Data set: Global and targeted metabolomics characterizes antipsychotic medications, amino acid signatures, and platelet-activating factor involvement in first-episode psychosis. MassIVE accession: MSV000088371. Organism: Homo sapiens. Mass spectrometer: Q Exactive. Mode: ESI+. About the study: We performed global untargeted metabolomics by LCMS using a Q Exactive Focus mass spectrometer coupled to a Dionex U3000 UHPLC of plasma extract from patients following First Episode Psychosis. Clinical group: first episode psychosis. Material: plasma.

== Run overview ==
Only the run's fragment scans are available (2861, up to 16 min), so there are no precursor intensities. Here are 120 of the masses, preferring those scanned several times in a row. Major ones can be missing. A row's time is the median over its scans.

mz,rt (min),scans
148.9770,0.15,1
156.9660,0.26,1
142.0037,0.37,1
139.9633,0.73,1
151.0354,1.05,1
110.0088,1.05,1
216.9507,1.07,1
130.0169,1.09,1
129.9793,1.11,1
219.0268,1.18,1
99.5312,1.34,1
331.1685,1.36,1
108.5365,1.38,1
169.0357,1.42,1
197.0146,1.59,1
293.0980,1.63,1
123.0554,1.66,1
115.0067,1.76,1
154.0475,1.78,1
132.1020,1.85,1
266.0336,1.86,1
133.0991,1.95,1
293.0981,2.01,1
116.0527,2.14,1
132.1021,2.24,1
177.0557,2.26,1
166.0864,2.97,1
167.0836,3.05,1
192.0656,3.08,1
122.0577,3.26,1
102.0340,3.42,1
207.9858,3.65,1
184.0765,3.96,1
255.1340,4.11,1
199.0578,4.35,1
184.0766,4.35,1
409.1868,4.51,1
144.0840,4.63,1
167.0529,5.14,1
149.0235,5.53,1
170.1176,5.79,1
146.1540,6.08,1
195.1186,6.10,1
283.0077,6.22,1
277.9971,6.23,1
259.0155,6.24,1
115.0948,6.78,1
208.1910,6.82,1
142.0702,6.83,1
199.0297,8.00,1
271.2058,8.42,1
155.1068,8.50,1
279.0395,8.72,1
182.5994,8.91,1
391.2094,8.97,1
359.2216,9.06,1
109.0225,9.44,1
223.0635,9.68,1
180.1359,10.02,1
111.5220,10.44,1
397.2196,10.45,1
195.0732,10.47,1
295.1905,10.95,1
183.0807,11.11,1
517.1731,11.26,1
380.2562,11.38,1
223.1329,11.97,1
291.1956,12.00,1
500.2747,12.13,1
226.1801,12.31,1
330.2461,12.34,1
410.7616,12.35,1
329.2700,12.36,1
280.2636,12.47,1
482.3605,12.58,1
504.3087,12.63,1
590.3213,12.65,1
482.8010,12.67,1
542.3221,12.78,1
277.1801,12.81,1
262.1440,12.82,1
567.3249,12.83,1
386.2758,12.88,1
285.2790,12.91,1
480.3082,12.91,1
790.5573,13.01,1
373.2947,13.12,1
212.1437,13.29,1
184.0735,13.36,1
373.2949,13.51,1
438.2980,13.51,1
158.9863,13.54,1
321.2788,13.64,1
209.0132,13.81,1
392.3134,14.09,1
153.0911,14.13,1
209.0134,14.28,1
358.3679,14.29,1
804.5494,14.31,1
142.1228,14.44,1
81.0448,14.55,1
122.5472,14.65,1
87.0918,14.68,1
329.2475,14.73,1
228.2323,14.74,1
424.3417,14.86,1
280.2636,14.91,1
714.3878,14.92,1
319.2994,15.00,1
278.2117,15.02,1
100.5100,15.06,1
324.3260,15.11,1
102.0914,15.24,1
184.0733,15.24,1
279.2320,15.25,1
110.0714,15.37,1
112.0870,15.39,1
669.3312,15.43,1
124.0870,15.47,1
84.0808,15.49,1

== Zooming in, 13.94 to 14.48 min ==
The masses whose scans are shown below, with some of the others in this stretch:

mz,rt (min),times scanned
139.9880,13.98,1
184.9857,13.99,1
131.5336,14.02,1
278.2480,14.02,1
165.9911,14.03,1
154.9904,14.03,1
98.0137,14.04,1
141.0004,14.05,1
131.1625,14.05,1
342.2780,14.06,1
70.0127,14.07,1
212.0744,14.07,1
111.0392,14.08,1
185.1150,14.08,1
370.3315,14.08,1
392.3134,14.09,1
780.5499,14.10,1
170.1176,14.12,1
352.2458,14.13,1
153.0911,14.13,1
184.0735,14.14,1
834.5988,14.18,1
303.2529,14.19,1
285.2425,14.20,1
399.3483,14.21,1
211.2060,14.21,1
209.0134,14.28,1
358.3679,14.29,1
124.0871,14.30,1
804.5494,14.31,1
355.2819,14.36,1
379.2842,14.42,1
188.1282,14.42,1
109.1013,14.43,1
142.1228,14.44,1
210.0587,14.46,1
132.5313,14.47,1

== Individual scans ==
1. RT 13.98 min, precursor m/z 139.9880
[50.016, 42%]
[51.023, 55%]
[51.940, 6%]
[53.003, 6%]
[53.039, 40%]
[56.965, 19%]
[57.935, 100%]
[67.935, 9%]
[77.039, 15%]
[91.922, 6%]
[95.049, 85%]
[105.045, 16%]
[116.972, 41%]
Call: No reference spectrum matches. Formula: undetermined.

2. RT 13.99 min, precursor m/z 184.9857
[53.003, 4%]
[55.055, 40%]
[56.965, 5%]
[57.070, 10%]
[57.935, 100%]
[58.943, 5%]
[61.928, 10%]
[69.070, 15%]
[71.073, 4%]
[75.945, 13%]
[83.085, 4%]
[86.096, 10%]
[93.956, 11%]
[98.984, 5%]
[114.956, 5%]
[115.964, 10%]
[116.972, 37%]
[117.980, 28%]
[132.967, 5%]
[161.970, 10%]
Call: Likely inorganic or metal-containing ion.

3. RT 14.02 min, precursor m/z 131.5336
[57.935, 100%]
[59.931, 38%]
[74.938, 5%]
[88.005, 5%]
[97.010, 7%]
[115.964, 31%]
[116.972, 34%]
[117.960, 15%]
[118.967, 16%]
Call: Likely inorganic or metal-containing ion.

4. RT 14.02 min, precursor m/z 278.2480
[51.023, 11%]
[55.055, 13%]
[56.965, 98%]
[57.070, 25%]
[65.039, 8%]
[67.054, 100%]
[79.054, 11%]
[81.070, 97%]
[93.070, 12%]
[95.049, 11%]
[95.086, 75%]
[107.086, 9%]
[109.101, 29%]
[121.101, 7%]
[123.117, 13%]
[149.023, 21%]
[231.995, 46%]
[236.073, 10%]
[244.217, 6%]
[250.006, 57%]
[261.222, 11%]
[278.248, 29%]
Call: Best ion formula, uncertain: C18H32NO+. The call may need more than this one scan.
Fragment ions: 51.023 C4H3+ | 55.055 C4H7+ | 57.070 C4H9+ | 65.039 C5H5+ | 67.054 C5H7+ | 79.054 C6H7+ | 81.070 C6H9+ | 93.070 C7H9+ | 95.049 C6H7O+ | 95.086 C7H11+ | 107.086 C8H11+ | 109.101 C8H13+ | 121.101 C9H13+ | 123.117 C9H15+ | 261.222 C18H29O+ (loss of NH3) | 278.248 precursor

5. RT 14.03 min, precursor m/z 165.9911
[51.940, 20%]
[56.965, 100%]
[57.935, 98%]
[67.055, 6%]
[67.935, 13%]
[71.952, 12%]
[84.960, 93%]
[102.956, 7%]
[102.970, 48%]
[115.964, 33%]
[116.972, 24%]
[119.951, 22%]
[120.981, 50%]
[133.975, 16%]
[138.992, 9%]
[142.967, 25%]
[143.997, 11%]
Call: Likely inorganic or metal-containing ion.

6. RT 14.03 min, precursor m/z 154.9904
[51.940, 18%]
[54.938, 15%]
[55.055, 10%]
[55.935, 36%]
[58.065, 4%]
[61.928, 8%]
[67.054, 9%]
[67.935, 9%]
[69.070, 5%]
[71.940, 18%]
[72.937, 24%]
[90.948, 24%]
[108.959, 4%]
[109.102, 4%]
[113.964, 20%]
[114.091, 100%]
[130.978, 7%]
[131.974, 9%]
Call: Likely inorganic or metal-containing ion.

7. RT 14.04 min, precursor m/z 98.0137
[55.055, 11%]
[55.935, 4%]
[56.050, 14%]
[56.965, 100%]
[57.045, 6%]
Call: Likely inorganic or metal-containing ion.

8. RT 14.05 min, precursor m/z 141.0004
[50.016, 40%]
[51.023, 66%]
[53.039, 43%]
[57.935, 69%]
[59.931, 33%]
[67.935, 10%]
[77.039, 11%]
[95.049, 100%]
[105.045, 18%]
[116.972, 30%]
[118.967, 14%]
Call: The ion is C6H5O2S+. Much of the strong signal is not assigned to this ion.

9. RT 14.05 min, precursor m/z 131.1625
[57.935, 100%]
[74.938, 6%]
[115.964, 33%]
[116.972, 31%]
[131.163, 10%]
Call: Likely inorganic or metal-containing ion.

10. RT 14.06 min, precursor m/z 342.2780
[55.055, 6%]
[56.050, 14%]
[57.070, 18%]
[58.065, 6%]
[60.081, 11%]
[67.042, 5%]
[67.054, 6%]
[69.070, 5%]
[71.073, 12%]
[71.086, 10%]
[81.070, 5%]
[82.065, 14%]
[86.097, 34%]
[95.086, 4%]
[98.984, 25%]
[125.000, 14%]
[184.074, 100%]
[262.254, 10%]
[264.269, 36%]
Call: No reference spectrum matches. Formula: undetermined. Small ions: 86.097 C5H12N+, 82.065 C5H8N+, 71.086 C5H11+, 67.054 C5H7+, 60.081 C3H10N+, 58.065 C3H8N+, 57.070 C4H9+, 56.050 C3H6N+, 55.055 C4H7+.

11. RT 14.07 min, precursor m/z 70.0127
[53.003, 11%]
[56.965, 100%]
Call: Likely inorganic or metal-containing ion. A better scan would help confirm this.

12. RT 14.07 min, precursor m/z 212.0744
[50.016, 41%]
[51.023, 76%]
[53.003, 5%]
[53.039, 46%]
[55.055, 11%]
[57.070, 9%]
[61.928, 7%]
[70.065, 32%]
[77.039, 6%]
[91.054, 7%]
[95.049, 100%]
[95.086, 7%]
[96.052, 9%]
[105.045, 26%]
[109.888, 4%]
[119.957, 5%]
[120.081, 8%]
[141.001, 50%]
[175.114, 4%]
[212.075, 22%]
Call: Best ion formula, uncertain: C10H14NO2S+.
Fragment ions: 50.016 C4H2+• | 51.023 C4H3+ | 53.003 C3HO+ | 53.039 C4H5+ | 55.055 C4H7+ | 57.070 C4H9+ | 70.065 C4H8N+ | 77.039 C6H5+ | 91.054 C7H7+ | 95.049 C6H7O+ | 95.086 C7H11+ | 120.081 C8H10N+ (loss of C2H4O2S) | 141.001 C6H5O2S+ (loss of C4H9N) | 212.075 precursor
Structure candidates for C10H13NO2S [M+H]+, most likely first: 1-(benzenesulfonyl)pyrrolidine, O=S(=O)(c1ccccc1)N1CCCC1 0.44 | not listed 0.56

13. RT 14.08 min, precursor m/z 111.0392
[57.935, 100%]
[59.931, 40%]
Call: Likely inorganic or metal-containing ion.

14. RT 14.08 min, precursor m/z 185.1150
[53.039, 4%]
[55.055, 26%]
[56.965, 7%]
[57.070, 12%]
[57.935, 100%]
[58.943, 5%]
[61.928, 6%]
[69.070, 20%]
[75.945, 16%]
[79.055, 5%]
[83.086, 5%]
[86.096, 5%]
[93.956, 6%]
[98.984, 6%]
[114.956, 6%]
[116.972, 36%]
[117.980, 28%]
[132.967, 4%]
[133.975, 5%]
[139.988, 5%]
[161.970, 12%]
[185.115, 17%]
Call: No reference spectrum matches. Formula: undetermined. Small ions: 57.070 C4H9+.

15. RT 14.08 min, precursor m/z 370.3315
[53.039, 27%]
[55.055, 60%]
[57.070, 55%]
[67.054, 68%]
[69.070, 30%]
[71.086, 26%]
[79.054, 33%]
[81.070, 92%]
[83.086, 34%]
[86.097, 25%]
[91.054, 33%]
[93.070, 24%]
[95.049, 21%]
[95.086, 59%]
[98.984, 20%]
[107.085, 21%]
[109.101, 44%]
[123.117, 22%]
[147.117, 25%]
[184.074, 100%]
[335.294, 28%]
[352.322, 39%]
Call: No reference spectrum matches. Formula: undetermined. Mass differences fit H2O to 352.322, H2O + NH3 to 335.294. Small ions: 147.117 C11H15+, 123.117 C9H15+, 109.101 C8H13+, 107.085 C8H11+, 95.086 C7H11+, 95.049 C6H7O+, 93.070 C7H9+, 86.097 C5H12N+, 83.086 C6H11+, 81.070 C6H9+, 79.054 C6H7+, 71.086 C5H11+, 69.070 C5H9+, 67.054 C5H7+, 57.070 C4H9+, 55.055 C4H7+, 53.039 C4H5+.

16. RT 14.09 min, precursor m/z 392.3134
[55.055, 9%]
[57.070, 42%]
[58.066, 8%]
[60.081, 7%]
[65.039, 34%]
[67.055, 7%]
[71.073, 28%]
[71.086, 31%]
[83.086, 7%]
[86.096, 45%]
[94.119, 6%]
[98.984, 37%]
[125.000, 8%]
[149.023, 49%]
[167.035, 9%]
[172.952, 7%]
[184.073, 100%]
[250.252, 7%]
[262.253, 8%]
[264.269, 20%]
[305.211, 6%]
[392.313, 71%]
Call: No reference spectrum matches. Formula: undetermined. Small ions: 86.096 C5H12N+, 83.086 C6H11+, 71.086 C5H11+, 67.055 C5H7+, 65.039 C5H5+, 60.081 C3H10N+, 58.066 C3H8N+, 57.070 C4H9+, 55.055 C4H7+.

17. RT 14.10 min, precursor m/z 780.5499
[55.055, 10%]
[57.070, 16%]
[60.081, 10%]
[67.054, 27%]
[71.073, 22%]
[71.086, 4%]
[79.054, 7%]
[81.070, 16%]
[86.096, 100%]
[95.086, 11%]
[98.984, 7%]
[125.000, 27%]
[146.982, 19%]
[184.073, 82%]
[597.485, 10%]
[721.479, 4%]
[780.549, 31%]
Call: A weak lead: PC 34:2, C42H80NO8P, [M+Na]+. Another ion of the same compound would help confirm this.
Fragment ions: 55.055 C4H7+ | 57.070 C4H9+ | 60.081 C3H10N+ | 67.054 C5H7+ | 71.086 C5H11+ | 79.054 C6H7+ | 81.070 C6H9+ | 86.096 C5H12N+ | 95.086 C7H11+ | 146.982 C2H5NaO4P+ | 721.479 C39H71NaO8P+ (loss of C3H9N) | 780.549 precursor

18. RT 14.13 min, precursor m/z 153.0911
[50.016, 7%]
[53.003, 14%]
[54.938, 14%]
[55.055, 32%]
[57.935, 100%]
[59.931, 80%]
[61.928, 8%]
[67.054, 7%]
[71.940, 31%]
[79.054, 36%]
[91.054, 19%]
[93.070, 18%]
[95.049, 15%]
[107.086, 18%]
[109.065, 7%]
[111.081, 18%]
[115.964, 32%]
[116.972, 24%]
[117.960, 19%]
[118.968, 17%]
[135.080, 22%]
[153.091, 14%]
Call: The ion is C9H13O2+. Much of the strong signal is not assigned to this ion.

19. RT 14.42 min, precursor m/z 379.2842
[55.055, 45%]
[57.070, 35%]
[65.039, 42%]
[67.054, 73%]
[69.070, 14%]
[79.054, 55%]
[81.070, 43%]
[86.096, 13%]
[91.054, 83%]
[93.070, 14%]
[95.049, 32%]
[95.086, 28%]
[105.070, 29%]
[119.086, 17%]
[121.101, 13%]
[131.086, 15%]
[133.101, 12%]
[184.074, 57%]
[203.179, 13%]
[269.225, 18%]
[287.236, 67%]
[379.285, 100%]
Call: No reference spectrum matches. Formula: undetermined. Small ions: 133.101 C10H13+, 131.086 C10H11+, 121.101 C9H13+, 119.086 C9H11+, 105.070 C8H9+, 95.086 C7H11+, 95.049 C6H7O+, 93.070 C7H9+, 91.054 C7H7+, 86.096 C5H12N+, 81.070 C6H9+, 79.054 C6H7+, 69.070 C5H9+, 67.054 C5H7+, 65.039 C5H5+, 57.070 C4H9+, 55.055 C4H7+. Often a marker: 91.054 (benzyl or tropylium); isomers are possible.

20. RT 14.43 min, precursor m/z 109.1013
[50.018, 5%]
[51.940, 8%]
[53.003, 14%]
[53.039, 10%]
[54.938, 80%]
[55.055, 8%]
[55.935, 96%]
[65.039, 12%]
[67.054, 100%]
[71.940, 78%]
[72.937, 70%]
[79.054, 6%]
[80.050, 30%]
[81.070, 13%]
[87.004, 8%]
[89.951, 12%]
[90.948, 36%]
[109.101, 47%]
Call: The ion is C8H13+. Possibly formed in the source. Much of the strong signal is not assigned to this ion.

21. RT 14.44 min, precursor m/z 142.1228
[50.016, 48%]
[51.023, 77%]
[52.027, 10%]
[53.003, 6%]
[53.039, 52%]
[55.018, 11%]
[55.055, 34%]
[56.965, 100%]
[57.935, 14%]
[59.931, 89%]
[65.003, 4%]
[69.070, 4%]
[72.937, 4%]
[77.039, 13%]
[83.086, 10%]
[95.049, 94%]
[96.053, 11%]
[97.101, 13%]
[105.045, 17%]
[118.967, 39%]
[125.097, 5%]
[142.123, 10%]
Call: The ion is C8H16NO+. Much of the strong signal is not assigned to this ion.

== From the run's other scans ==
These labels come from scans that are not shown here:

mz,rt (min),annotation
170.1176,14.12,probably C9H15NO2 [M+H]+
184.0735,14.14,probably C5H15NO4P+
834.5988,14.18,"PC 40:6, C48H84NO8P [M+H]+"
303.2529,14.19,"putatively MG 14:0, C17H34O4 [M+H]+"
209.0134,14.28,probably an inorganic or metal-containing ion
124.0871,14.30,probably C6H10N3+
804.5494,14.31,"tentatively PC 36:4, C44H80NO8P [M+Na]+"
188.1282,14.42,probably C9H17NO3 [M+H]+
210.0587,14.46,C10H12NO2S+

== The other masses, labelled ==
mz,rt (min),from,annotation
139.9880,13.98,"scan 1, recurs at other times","unassigned (perhaps background, or a peak's tail)"
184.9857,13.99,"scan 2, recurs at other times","probably an inorganic or metal-containing ion (perhaps background, or a peak's tail)"
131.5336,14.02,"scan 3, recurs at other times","probably an inorganic or metal-containing ion (perhaps background, or a peak's tail)"
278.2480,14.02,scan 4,tentatively C18H32NO+
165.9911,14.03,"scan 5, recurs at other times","probably an inorganic or metal-containing ion (perhaps background, or a peak's tail)"
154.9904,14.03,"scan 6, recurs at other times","probably an inorganic or metal-containing ion (perhaps background, or a peak's tail)"
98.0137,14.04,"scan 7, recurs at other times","probably an inorganic or metal-containing ion (perhaps background, or a peak's tail)"
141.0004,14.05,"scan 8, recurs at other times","probably C6H5O2S+ (the spectrum may be mixed) (perhaps background, or a peak's tail)"
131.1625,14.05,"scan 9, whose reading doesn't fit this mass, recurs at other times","unassigned (perhaps background, or a peak's tail)"
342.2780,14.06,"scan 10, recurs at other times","unassigned (perhaps background, or a peak's tail)"
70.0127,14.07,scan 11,probably an inorganic or metal-containing ion
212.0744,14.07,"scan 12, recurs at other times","tentatively C10H14NO2S+ (perhaps background, or a peak's tail)"
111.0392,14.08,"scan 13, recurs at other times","probably an inorganic or metal-containing ion (perhaps background, or a peak's tail)"
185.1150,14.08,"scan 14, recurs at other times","unassigned (perhaps background, or a peak's tail)"
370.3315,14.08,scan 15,unassigned
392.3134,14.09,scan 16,unassigned
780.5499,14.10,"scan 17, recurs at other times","tentatively PC 34:2, C42H80NO8P [M+Na]+ (perhaps background, or a peak's tail)"
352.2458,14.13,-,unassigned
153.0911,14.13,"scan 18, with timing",probably [M+H-NH3]+ of the molecule that gives 170.1176 (C9H15NO2)
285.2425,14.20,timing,probably [M+H-H2O]+ of the molecule that gives 303.2529 (putatively MG 14:0)
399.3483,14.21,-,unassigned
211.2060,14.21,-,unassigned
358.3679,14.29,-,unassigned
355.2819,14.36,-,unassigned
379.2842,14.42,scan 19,unassigned
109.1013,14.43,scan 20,probably C8H13+ (the spectrum may be mixed)
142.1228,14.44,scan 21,probably C8H16NO+ (the spectrum may be mixed)
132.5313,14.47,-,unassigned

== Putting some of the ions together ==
- At 14.12 min, 2 masses probably come from one molecule, C9H15NO2: 170.1176 [M+H]+ and 153.0911 [M+H-NH3]+.
- At 14.19 min, 2 masses probably come from one molecule, putatively MG 14:0 (C17H34O4): 303.2529 [M+H]+ and 285.2425 [M+H-H2O]+.